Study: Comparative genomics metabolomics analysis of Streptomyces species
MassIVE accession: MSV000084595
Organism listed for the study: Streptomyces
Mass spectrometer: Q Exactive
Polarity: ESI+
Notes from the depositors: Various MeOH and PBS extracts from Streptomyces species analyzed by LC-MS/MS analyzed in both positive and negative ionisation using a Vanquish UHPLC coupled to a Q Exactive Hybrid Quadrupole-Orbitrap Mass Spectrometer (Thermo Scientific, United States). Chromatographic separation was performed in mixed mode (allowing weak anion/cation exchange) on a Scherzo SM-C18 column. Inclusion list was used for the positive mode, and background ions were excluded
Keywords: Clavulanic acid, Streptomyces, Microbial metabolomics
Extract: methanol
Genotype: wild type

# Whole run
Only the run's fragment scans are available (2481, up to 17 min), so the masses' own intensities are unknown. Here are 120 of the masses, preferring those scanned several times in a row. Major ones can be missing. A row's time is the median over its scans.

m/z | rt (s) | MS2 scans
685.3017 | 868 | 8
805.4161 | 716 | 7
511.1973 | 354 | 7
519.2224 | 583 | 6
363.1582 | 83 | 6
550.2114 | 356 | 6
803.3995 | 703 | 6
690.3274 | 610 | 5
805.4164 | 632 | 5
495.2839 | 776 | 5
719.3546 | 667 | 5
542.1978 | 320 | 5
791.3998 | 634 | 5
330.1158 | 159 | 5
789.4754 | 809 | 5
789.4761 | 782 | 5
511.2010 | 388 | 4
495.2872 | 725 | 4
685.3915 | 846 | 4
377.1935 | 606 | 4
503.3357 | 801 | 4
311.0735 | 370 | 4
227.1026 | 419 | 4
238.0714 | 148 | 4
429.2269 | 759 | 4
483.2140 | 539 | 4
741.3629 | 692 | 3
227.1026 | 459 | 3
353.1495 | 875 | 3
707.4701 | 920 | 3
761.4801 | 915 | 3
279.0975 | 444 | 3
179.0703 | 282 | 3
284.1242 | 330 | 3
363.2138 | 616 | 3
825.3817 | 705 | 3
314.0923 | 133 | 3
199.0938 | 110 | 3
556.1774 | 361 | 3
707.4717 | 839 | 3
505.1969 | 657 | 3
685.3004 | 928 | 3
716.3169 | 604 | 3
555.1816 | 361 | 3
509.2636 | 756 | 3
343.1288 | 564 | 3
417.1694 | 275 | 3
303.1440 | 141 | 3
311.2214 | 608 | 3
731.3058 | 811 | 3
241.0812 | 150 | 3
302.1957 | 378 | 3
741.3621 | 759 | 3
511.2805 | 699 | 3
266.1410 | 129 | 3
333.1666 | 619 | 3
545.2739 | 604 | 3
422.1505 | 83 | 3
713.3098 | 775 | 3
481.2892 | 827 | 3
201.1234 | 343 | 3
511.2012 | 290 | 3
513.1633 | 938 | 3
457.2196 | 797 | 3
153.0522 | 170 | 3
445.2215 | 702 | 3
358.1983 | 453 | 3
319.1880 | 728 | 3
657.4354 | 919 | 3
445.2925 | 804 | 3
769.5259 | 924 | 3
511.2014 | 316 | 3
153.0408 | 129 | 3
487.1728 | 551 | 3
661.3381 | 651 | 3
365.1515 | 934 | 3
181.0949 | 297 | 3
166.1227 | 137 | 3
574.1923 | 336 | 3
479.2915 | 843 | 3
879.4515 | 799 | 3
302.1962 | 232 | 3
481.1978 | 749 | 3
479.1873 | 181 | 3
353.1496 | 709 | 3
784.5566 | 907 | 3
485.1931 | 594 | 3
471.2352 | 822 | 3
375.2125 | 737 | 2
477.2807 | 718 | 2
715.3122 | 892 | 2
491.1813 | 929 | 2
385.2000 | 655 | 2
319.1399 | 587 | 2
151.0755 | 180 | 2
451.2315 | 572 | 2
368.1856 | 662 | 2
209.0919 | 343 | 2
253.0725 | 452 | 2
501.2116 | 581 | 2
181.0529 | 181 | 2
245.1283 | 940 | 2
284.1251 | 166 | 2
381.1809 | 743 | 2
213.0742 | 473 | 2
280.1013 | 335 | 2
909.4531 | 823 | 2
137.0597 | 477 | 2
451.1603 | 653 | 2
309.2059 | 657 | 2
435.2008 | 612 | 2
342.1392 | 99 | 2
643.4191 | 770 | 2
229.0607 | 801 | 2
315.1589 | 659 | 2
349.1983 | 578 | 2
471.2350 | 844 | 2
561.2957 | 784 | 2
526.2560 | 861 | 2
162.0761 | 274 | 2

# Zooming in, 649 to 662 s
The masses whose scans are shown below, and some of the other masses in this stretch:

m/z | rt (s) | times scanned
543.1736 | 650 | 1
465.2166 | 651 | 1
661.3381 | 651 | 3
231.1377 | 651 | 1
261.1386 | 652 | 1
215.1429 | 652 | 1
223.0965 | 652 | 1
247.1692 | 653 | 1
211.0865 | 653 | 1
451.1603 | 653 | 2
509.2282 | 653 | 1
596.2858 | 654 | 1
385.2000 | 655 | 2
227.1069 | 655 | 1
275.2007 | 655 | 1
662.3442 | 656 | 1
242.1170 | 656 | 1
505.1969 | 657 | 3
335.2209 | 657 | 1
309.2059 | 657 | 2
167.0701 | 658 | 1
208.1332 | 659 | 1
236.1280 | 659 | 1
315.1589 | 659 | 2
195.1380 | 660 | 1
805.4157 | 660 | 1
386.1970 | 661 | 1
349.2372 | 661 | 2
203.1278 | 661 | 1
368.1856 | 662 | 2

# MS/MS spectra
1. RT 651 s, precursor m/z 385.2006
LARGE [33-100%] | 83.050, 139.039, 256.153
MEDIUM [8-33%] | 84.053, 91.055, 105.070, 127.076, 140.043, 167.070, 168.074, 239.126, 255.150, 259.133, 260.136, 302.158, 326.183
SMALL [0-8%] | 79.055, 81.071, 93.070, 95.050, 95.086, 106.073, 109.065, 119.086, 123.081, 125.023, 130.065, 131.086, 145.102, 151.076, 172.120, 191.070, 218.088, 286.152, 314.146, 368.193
Best ion formula, uncertain: C23H29O5+. Much of the strong signal is not assigned to this ion.

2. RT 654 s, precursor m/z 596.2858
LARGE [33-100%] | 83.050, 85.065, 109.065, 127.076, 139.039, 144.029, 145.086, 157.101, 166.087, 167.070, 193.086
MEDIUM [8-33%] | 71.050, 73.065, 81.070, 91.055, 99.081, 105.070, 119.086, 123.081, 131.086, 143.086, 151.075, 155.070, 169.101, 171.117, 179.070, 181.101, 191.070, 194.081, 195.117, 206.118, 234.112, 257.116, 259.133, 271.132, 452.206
Tentative formulas, best first: C33H42NO9+ 0.68. If C33H42NO9+: peaks explained: 452.206 C26H30NO6+, 259.133 C16H19O3+, 234.112 C13H16NO3+, 206.118 C12H16NO2+, 195.117 C15H15+, 194.081 C10H12NO3+, 193.086 C11H13O3+, 191.070 C11H11O3+, 181.101 C14H13+, 179.070 C10H11O3+, 171.117 C13H15+, 169.101 C13H13+, 167.070 C9H11O3+, 166.087 C9H12NO2+, 157.101 C12H13+, 155.070 C8H11O3+, 151.075 C9H11O2+, 145.086 C7H13O3+, 144.029 C5H6NO4+, 143.086 C11H11+, 139.039 C7H7O3+, 131.086 C10H11+, 127.076 C7H11O2+, 123.081 C8H11O+, 119.086 C9H11+, 109.065 C7H9O+, 105.070 C8H9+, 99.081 C6H11O+, 91.055 C7H7+, 85.065 C5H9O+, 83.050 C5H7O+, 81.070 C6H9+, 73.065 C4H9O+, 71.050 C4H7O+. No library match.

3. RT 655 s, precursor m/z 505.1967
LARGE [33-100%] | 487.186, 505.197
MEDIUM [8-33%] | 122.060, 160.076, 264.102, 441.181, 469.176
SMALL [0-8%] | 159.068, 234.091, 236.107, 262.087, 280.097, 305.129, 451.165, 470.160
C28H29N2O7+; most likely C28H28N2O7 as [M+H]+. No structure assigned. Confidence 0.85.
Assigned peaks: 122.060: C7H8NO+ | 160.076: C10H10NO+ | 234.091: C16H12NO+ | 236.107: C16H14NO+ | 262.087: C17H12NO2+ | 264.102: C17H14NO2+ | 280.097: C17H14NO3+ | 305.129: C19H17N2O2+ | 441.181: C27H25N2O4+ (loss of CH2O2 + H2O) | 451.165: C28H23N2O4+ (loss of 3 H2O) | 469.176: C28H25N2O5+ (loss of 2 H2O) | 470.160: C28H24NO6+ (loss of H2O + NH3) | 487.186: C28H27N2O6+ (loss of H2O) | 505.197: C28H29N2O7+ (precursor)

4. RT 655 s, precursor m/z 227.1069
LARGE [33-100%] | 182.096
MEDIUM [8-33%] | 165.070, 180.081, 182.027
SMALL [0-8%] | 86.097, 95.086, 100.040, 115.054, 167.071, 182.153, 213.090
Best ion formula, uncertain: C15H15O2+. The call may need more than this one scan. Much of the strong signal is not assigned to this ion.

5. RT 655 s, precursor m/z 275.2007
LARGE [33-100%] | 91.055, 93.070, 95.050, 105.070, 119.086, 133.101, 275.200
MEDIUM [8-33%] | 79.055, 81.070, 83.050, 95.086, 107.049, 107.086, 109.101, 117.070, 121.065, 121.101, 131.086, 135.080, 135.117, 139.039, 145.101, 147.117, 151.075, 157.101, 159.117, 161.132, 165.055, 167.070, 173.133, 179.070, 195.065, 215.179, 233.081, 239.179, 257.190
The ion is C18H27O2+. Confidence 1.00. Class: Fatty Acyls.
Assigned peaks: 79.055: C6H7+ (loss of C12H20O2) | 81.070: C6H9+ (loss of C12H18O2) | 83.050: C5H7O+ (loss of C13H20O) | 91.055: C7H7+ (loss of C11H20O2) | 93.070: C7H9+ (loss of C11H18O2) | 95.050: C6H7O+ (loss of C12H20O) | 95.086: C7H11+ (loss of C11H16O2) | 105.070: C8H9+ (loss of C10H18O2) | 107.049: C7H7O+ (loss of C11H20O) | 107.086: C8H11+ (loss of C10H16O2) | 109.101: C8H13+ (loss of C10H14O2) | 117.070: C9H9+ (loss of C9H18O2) | 119.086: C9H11+ (loss of C9H16O2) | 121.065: C8H9O+ (loss of C10H18O) | 121.101: C9H13+ (loss of C9H14O2) | 131.086: C10H11+ (loss of C8H16O2) | 133.101: C10H13+ (loss of C8H14O2) | 135.080: C9H11O+ (loss of C9H16O) | 135.117: C10H15+ (loss of C8H12O2) | 145.101: C11H13+ (loss of C7H14O2) | 147.117: C11H15+ (loss of C7H12O2) | 151.075: C9H11O2+ (loss of C9H16) | 157.101: C12H13+ (loss of C6H14O2) | 159.117: C12H15+ (loss of C6H12O2) | 161.132: C12H17+ (loss of C6H10O2) | 173.133: C13H17+ (loss of C5H10O2) | 215.179: C16H23+ (loss of C2H4O2) | 239.179: C18H23+ (loss of 2 H2O) | 257.190: C18H25O+ (loss of H2O) | 275.200: C18H27O2+ (precursor)

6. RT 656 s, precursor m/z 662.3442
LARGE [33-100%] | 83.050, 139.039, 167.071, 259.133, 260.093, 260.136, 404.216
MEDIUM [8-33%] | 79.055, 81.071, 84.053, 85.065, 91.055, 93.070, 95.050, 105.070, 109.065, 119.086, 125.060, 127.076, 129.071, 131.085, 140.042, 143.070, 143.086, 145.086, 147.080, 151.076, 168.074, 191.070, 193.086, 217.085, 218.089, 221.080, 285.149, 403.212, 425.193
Low-mass fragments fit 167.071 C9H11O3+, 151.076 C9H11O2+, 145.086 C7H13O3+, 143.086 C11H11+, 143.070 C7H11O3+, 139.039 C7H7O3+, 131.085 C10H11+, 129.071 C10H9+, 127.076 C7H11O2+, 125.060 C7H9O2+, 119.086 C9H11+, 109.065 C7H9O+, 105.070 C8H9+, 95.050 C6H7O+, 93.070 C7H9+, 91.055 C7H7+, 79.055 C6H7+. No confident formula. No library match.

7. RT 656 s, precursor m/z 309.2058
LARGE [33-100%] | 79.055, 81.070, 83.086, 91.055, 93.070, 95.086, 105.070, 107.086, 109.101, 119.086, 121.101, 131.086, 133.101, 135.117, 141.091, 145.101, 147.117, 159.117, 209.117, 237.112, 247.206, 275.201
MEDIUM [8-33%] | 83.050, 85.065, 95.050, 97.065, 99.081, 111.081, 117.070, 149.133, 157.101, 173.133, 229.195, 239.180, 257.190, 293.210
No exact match. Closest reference: FA 18:2;O3 ([M+H-2H2O]+ 293.2111), shifted by +15.9949 (+O). That gives C18H29O4+. Suggests an extra oxygen (hydroxylated or oxidized form). Treat the relationship as a lead only.
Assigned peaks: 79.055: C6H7+ | 81.070: C6H9+ | 83.050: C5H7O+ | 83.086: C6H11+ | 85.065: C5H9O+ | 91.055: C7H7+ | 93.070: C7H9+ | 95.050: C6H7O+ | 95.086: C7H11+ | 97.065: C6H9O+ | 99.081: C6H11O+ | 105.070: C8H9+ | 107.086: C8H11+ | 109.101: C8H13+ | 111.081: C7H11O+ (loss of C11H18O3) | 117.070: C9H9+ (loss of C9H20O4) | 119.086: C9H11+ (loss of C9H18O4) | 121.101: C9H13+ (loss of C9H16O4) | 131.086: C10H11+ (loss of C8H18O4) | 133.101: C10H13+ (loss of C8H16O4) | 135.117: C10H15+ (loss of C8H14O4) | 141.091: C8H13O2+ (loss of C10H16O2) | 145.101: C11H13+ (loss of C7H16O4) | 147.117: C11H15+ (loss of C7H14O4) | 149.133: C11H17+ (loss of C7H12O4) | 159.117: C12H15+ (loss of C6H14O4) | 173.133: C13H17+ (loss of C5H12O4) | 229.195: C17H25+ (loss of CH4O4) | 247.206: C17H27O+ (loss of CH2O3)

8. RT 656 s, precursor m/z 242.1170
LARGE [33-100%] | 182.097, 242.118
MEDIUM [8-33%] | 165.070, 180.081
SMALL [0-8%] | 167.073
C15H16NO2+; most likely C15H15NO2 as [M+H]+. No structure assigned. Confidence 0.96.
Assigned peaks: 165.070: C13H9+ (loss of C2H7NO2) | 180.081: C13H10N+ (loss of C2H6O2) | 182.097: C13H12N+ (loss of C2H4O2) | 242.118: C15H16NO2+ (precursor)

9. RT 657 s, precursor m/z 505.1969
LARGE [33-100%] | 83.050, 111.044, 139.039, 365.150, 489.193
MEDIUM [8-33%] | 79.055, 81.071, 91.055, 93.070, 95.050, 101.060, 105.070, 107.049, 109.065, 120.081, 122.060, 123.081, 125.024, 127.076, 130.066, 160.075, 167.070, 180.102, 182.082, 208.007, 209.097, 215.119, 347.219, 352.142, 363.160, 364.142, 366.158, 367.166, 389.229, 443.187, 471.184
C28H29N2O7+; most likely C28H28N2O7 as [M+H]+. No structure assigned. This scan alone may not settle the call. Confidence 0.79.
Assigned peaks: 79.055: C6H7+ | 81.071: C6H9+ | 83.050: C5H7O+ | 91.055: C7H7+ | 93.070: C7H9+ | 95.050: C6H7O+ | 101.060: C5H9O2+ | 105.070: C8H9+ | 107.049: C7H7O+ | 109.065: C7H9O+ | 111.044: C6H7O2+ | 120.081: C8H10N+ | 122.060: C7H8NO+ | 123.081: C8H11O+ | 125.024: C6H5O3+ | 127.076: C7H11O2+ | 130.066: C9H8N+ | 139.039: C7H7O3+ | 160.075: C10H10NO+ | 167.070: C9H11O3+ | 180.102: C10H14NO2+ | 182.082: C9H12NO3+ | 209.097: C15H13O+ | 215.119: C13H15N2O+ | 352.142: C20H20N2O4+• | 363.160: C23H23O4+ (loss of C5H6N2O3) | 364.142: C21H20N2O4+• | 365.150: C21H21N2O4+ (loss of C7H8O3) | 366.158: C21H22N2O4+• | 367.166: C21H23N2O4+ (loss of C7H6O3)

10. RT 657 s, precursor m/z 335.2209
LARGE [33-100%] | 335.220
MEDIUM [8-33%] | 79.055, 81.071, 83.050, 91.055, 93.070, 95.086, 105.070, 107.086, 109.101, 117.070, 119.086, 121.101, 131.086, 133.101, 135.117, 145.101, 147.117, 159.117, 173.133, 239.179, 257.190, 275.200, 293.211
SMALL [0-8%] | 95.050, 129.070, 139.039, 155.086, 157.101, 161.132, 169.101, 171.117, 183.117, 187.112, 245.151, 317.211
Precursor loses H2O to 317.211, C2H2O to 293.211, C2H4O2 to 275.200. Low-mass fragments fit 173.133 C13H17+, 171.117 C13H15+, 161.132 C12H17+, 159.117 C12H15+, 157.101 C12H13+, 147.117 C11H15+, 145.101 C11H13+, 139.039 C7H7O3+, 135.117 C10H15+, 133.101 C10H13+, 131.086 C10H11+, 129.070 C10H9+, 121.101 C9H13+, 119.086 C9H11+, 117.070 C9H9+, 109.101 C8H13+, 107.086 C8H11+, 105.070 C8H9+, 95.086 C7H11+, 95.050 C6H7O+, 93.070 C7H9+, 91.055 C7H7+. No confident formula. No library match.

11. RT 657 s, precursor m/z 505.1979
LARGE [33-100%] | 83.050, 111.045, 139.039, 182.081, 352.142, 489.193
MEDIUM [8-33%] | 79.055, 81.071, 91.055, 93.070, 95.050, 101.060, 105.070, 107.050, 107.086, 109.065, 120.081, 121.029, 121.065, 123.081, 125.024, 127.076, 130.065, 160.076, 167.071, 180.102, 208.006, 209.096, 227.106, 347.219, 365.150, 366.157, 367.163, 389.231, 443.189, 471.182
C28H29N2O7+; most likely C28H28N2O7 as [M+H]+. No structure assigned. This scan alone may not settle the call. Confidence 0.78.
Assigned peaks: 79.055: C6H7+ | 81.071: C6H9+ | 83.050: C5H7O+ | 91.055: C7H7+ | 93.070: C7H9+ | 95.050: C6H7O+ | 101.060: C5H9O2+ | 105.070: C8H9+ | 107.050: C7H7O+ | 107.086: C8H11+ | 109.065: C7H9O+ | 111.045: C6H7O2+ | 120.081: C8H10N+ | 121.029: C7H5O2+ | 121.065: C8H9O+ | 123.081: C8H11O+ | 125.024: C6H5O3+ | 127.076: C7H11O2+ | 130.065: C9H8N+ | 139.039: C7H7O3+ | 160.076: C10H10NO+ | 167.071: C9H11O3+ | 180.102: C10H14NO2+ | 182.081: C9H12NO3+ | 209.096: C15H13O+ | 227.106: C15H15O2+ | 352.142: C20H20N2O4+• | 365.150: C21H21N2O4+ (loss of C7H8O3)

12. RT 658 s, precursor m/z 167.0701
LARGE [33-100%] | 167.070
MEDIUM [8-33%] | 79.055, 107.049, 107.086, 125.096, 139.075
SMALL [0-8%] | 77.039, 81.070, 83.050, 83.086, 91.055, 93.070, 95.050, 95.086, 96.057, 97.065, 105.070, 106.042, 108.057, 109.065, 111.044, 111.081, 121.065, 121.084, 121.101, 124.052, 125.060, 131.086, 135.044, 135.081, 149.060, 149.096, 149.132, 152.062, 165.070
The ion is C9H11O3+. Confidence 1.00.
Assigned peaks: 77.039: C6H5+ (loss of C3H6O3) | 79.055: C6H7+ (loss of C3H4O3) | 81.070: C6H9+ (loss of C3H2O3) | 83.050: C5H7O+ (loss of C4H4O2) | 83.086: C6H11+ (loss of C3O3) | 91.055: C7H7+ (loss of C2H4O3) | 93.070: C7H9+ (loss of C2H2O3) | 95.050: C6H7O+ (loss of C3H4O2) | 95.086: C7H11+ (loss of C2O3) | 97.065: C6H9O+ (loss of C3H2O2) | 105.070: C8H9+ (loss of CH2O3) | 107.049: C7H7O+ (loss of C2H4O2) | 109.065: C7H9O+ (loss of C2H2O2) | 111.044: C6H7O2+ (loss of C3H4O) | 111.081: C7H11O+ (loss of C2O2) | 121.065: C8H9O+ (loss of CH2O2) | 124.052: C7H8O2+• | 125.060: C7H9O2+ (loss of C2H2O) | 135.044: C8H7O2+ (loss of CH4O) | 139.075: C8H11O2+ (loss of CO) | 149.060: C9H9O2+ (loss of H2O) | 167.070: C9H11O3+ (precursor)

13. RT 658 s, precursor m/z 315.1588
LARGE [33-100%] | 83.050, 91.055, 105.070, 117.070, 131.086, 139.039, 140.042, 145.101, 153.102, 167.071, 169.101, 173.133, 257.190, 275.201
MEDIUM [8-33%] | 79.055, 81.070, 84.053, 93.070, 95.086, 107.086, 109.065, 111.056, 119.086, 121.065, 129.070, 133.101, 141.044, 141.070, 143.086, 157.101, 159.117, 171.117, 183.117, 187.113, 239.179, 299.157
The ion is C19H23O4+. Confidence 1.00.
Assigned peaks: 79.055: C6H7+ | 81.070: C6H9+ | 83.050: C5H7O+ | 91.055: C7H7+ | 93.070: C7H9+ | 95.086: C7H11+ | 105.070: C8H9+ | 107.086: C8H11+ | 109.065: C7H9O+ | 117.070: C9H9+ (loss of C10H14O4) | 119.086: C9H11+ (loss of C10H12O4) | 121.065: C8H9O+ (loss of C11H14O3) | 129.070: C10H9+ (loss of C9H14O4) | 131.086: C10H11+ (loss of C9H12O4) | 133.101: C10H13+ (loss of C9H10O4) | 139.039: C7H7O3+ (loss of C12H16O) | 141.070: C11H9+ (loss of C8H14O4) | 143.086: C11H11+ (loss of C8H12O4) | 145.101: C11H13+ (loss of C8H10O4) | 157.101: C12H13+ (loss of C7H10O4) | 159.117: C12H15+ (loss of C7H8O4) | 167.071: C9H11O3+ (loss of C10H12O) | 169.101: C13H13+ (loss of C6H10O4) | 171.117: C13H15+ (loss of C6H8O4) | 173.133: C13H17+ (loss of C6H6O4) | 183.117: C14H15+ (loss of C5H8O4) | 187.113: C13H15O+ (loss of C6H8O3)

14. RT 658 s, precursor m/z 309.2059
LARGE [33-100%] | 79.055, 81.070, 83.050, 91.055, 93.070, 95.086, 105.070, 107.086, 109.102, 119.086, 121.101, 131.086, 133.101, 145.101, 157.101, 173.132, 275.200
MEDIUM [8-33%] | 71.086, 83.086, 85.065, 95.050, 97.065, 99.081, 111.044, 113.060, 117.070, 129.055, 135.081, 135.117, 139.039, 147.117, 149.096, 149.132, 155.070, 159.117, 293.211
Low-mass fragments fit 173.132 C13H17+, 159.117 C12H15+, 155.070 C8H11O3+, 149.132 C11H17+, 149.096 C10H13O+, 147.117 C11H15+, 145.101 C11H13+, 139.039 C7H7O3+, 135.117 C10H15+, 135.081 C9H11O+, 133.101 C10H13+, 131.086 C10H11+, 129.055 C6H9O3+, 121.101 C9H13+, 119.086 C9H11+, 117.070 C9H9+, 113.060 C6H9O2+, 111.044 C6H7O2+, 109.102 C8H13+, 107.086 C8H11+, 105.070 C8H9+, 99.081 C6H11O+, 97.065 C6H9O+, 95.086 C7H11+, 95.050 C6H7O+, 93.070 C7H9+, 91.055 C7H7+, 85.065 C5H9O+, 83.050 C5H7O+, 81.070 C6H9+. No confident formula. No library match.

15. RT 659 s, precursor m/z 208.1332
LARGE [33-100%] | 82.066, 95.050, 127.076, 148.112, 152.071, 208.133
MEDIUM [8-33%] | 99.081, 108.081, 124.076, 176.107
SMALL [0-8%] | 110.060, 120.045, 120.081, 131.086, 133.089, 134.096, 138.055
The ion is C12H18NO2+. Confidence 0.99.
Assigned peaks: 82.066: C5H8N+ (loss of C7H10O2) | 95.050: C6H7O+ (loss of C6H11NO) | 99.081: C6H11O+ (loss of C6H7NO) | 108.081: C7H10N+ (loss of C5H8O2) | 110.060: C6H8NO+ (loss of C6H10O) | 120.045: C7H6NO+ (loss of C5H12O) | 120.081: C8H10N+ (loss of C4H8O2) | 124.076: C7H10NO+ (loss of C5H8O) | 127.076: C7H11O2+ (loss of C5H7N) | 131.086: C10H11+ (loss of C2H7NO2) | 134.096: C9H12N+ (loss of C3H6O2) | 138.055: C7H8NO2+ (loss of C5H10) | 148.112: C10H14N+ (loss of C2H4O2) | 152.071: C8H10NO2+ (loss of C4H8) | 176.107: C11H14NO+ (loss of CH4O) | 208.133: C12H18NO2+ (precursor)

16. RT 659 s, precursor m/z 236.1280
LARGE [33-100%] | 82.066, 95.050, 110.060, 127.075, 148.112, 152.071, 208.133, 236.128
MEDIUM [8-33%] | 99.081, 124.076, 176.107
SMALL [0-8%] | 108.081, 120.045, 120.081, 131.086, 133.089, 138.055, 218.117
C13H18NO3+; most likely C13H17NO3 as [M+H]+. No structure assigned. Confidence 0.85.
Assigned peaks: 82.066: C5H8N+ (loss of C8H10O3) | 95.050: C6H7O+ (loss of C7H11NO2) | 99.081: C6H11O+ (loss of C7H7NO2) | 108.081: C7H10N+ (loss of C6H8O3) | 110.060: C6H8NO+ (loss of C7H10O2) | 120.045: C7H6NO+ (loss of C6H12O2) | 120.081: C8H10N+ (loss of C5H8O3) | 124.076: C7H10NO+ (loss of C6H8O2) | 127.075: C7H11O2+ (loss of C6H7NO) | 131.086: C10H11+ (loss of C3H7NO3) | 138.055: C7H8NO2+ (loss of C6H10O) | 148.112: C10H14N+ (loss of C3H4O3) | 152.071: C8H10NO2+ (loss of C5H8O) | 176.107: C11H14NO+ (loss of C2H4O2) | 208.133: C12H18NO2+ (loss of CO) | 218.117: C13H16NO2+ (loss of H2O) | 236.128: C13H18NO3+ (precursor)

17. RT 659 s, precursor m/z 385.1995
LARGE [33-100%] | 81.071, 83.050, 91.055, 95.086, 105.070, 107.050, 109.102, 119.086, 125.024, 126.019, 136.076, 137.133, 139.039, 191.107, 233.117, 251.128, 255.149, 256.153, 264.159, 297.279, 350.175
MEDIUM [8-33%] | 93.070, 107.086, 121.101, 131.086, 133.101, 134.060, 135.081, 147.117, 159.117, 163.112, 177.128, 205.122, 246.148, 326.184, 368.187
Best ion formula, uncertain: C23H29O5+. This scan alone may not settle the call. Confidence 0.71.
Assigned peaks: 81.071: C6H9+ | 83.050: C5H7O+ | 91.055: C7H7+ | 93.070: C7H9+ | 95.086: C7H11+ | 105.070: C8H9+ | 107.050: C7H7O+ | 107.086: C8H11+ | 109.102: C8H13+ | 119.086: C9H11+ | 121.101: C9H13+ | 125.024: C6H5O3+ | 131.086: C10H11+ | 133.101: C10H13+ | 135.081: C9H11O+ | 137.133: C10H17+ | 139.039: C7H7O3+ | 147.117: C11H15+ | 159.117: C12H15+ | 163.112: C11H15O+ | 177.128: C12H17O+ | 191.107: C12H15O2+ (loss of C11H14O3) | 205.122: C13H17O2+ (loss of C10H12O3) | 233.117: C14H17O3+ (loss of C9H12O2) | 251.128: C14H19O4+ (loss of C9H10O)

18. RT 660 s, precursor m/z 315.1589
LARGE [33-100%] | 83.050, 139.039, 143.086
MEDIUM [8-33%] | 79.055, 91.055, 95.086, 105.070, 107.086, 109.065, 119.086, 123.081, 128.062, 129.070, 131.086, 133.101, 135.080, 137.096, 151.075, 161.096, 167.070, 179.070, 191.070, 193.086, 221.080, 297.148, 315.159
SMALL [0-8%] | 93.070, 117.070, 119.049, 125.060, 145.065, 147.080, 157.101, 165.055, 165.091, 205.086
The ion is C19H23O4+. Confidence 0.99.
Assigned peaks: 79.055: C6H7+ | 83.050: C5H7O+ | 91.055: C7H7+ | 93.070: C7H9+ | 95.086: C7H11+ | 105.070: C8H9+ | 107.086: C8H11+ | 109.065: C7H9O+ | 117.070: C9H9+ (loss of C10H14O4) | 119.049: C8H7O+ (loss of C11H16O3) | 119.086: C9H11+ (loss of C10H12O4) | 123.081: C8H11O+ (loss of C11H12O3) | 125.060: C7H9O2+ (loss of C12H14O2) | 128.062: C10H8+• | 129.070: C10H9+ (loss of C9H14O4) | 131.086: C10H11+ (loss of C9H12O4) | 133.101: C10H13+ (loss of C9H10O4) | 135.080: C9H11O+ (loss of C10H12O3) | 137.096: C9H13O+ (loss of C10H10O3) | 139.039: C7H7O3+ (loss of C12H16O) | 143.086: C11H11+ (loss of C8H12O4) | 145.065: C10H9O+ (loss of C9H14O3) | 147.080: C10H11O+ (loss of C9H12O3) | 151.075: C9H11O2+ (loss of C10H12O2) | 157.101: C12H13+ (loss of C7H10O4) | 161.096: C11H13O+ (loss of C8H10O3) | 165.055: C9H9O3+ (loss of C10H14O) | 165.091: C10H13O2+ (loss of C9H10O2) | 167.070: C9H11O3+ (loss of C10H12O) | 179.070: C10H11O3+ (loss of C9H12O) | 191.070: C11H11O3+ (loss of C8H12O) | 193.086: C11H13O3+ (loss of C8H10O) | 205.086: C12H13O3+ (loss of C7H10O) | 221.080: C12H13O4+ (loss of C7H10) | 297.148: C19H21O3+ (loss of H2O) | 315.159: C19H23O4+ (precursor)

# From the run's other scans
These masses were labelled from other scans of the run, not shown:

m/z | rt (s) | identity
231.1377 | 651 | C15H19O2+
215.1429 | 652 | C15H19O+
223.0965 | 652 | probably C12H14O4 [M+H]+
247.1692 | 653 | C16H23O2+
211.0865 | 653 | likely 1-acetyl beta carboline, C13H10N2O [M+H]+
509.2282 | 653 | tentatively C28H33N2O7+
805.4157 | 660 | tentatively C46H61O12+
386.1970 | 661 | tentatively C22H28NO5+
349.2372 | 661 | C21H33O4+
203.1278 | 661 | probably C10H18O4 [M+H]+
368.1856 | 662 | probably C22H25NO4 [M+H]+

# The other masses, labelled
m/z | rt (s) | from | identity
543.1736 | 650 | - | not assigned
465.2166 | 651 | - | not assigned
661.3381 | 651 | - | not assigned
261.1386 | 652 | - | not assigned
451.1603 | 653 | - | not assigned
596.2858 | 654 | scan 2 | not assigned
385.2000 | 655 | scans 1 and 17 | tentatively C23H29O5+ (the spectrum may be mixed)
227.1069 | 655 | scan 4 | tentatively C15H15O2+ (the spectrum may be mixed)
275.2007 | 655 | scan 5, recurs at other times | C18H27O2+ (perhaps background, or a peak's tail)
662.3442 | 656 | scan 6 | not assigned
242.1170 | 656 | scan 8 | probably C15H15NO2 [M+H]+
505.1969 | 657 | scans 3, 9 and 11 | probably C28H28N2O7 [M+H]+
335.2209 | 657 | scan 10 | not assigned
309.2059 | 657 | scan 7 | C18H29O4+
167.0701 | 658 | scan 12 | C9H11O3+
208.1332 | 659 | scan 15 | C12H18NO2+
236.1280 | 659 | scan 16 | probably C13H17NO3 [M+H]+
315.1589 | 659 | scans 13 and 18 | C19H23O4+
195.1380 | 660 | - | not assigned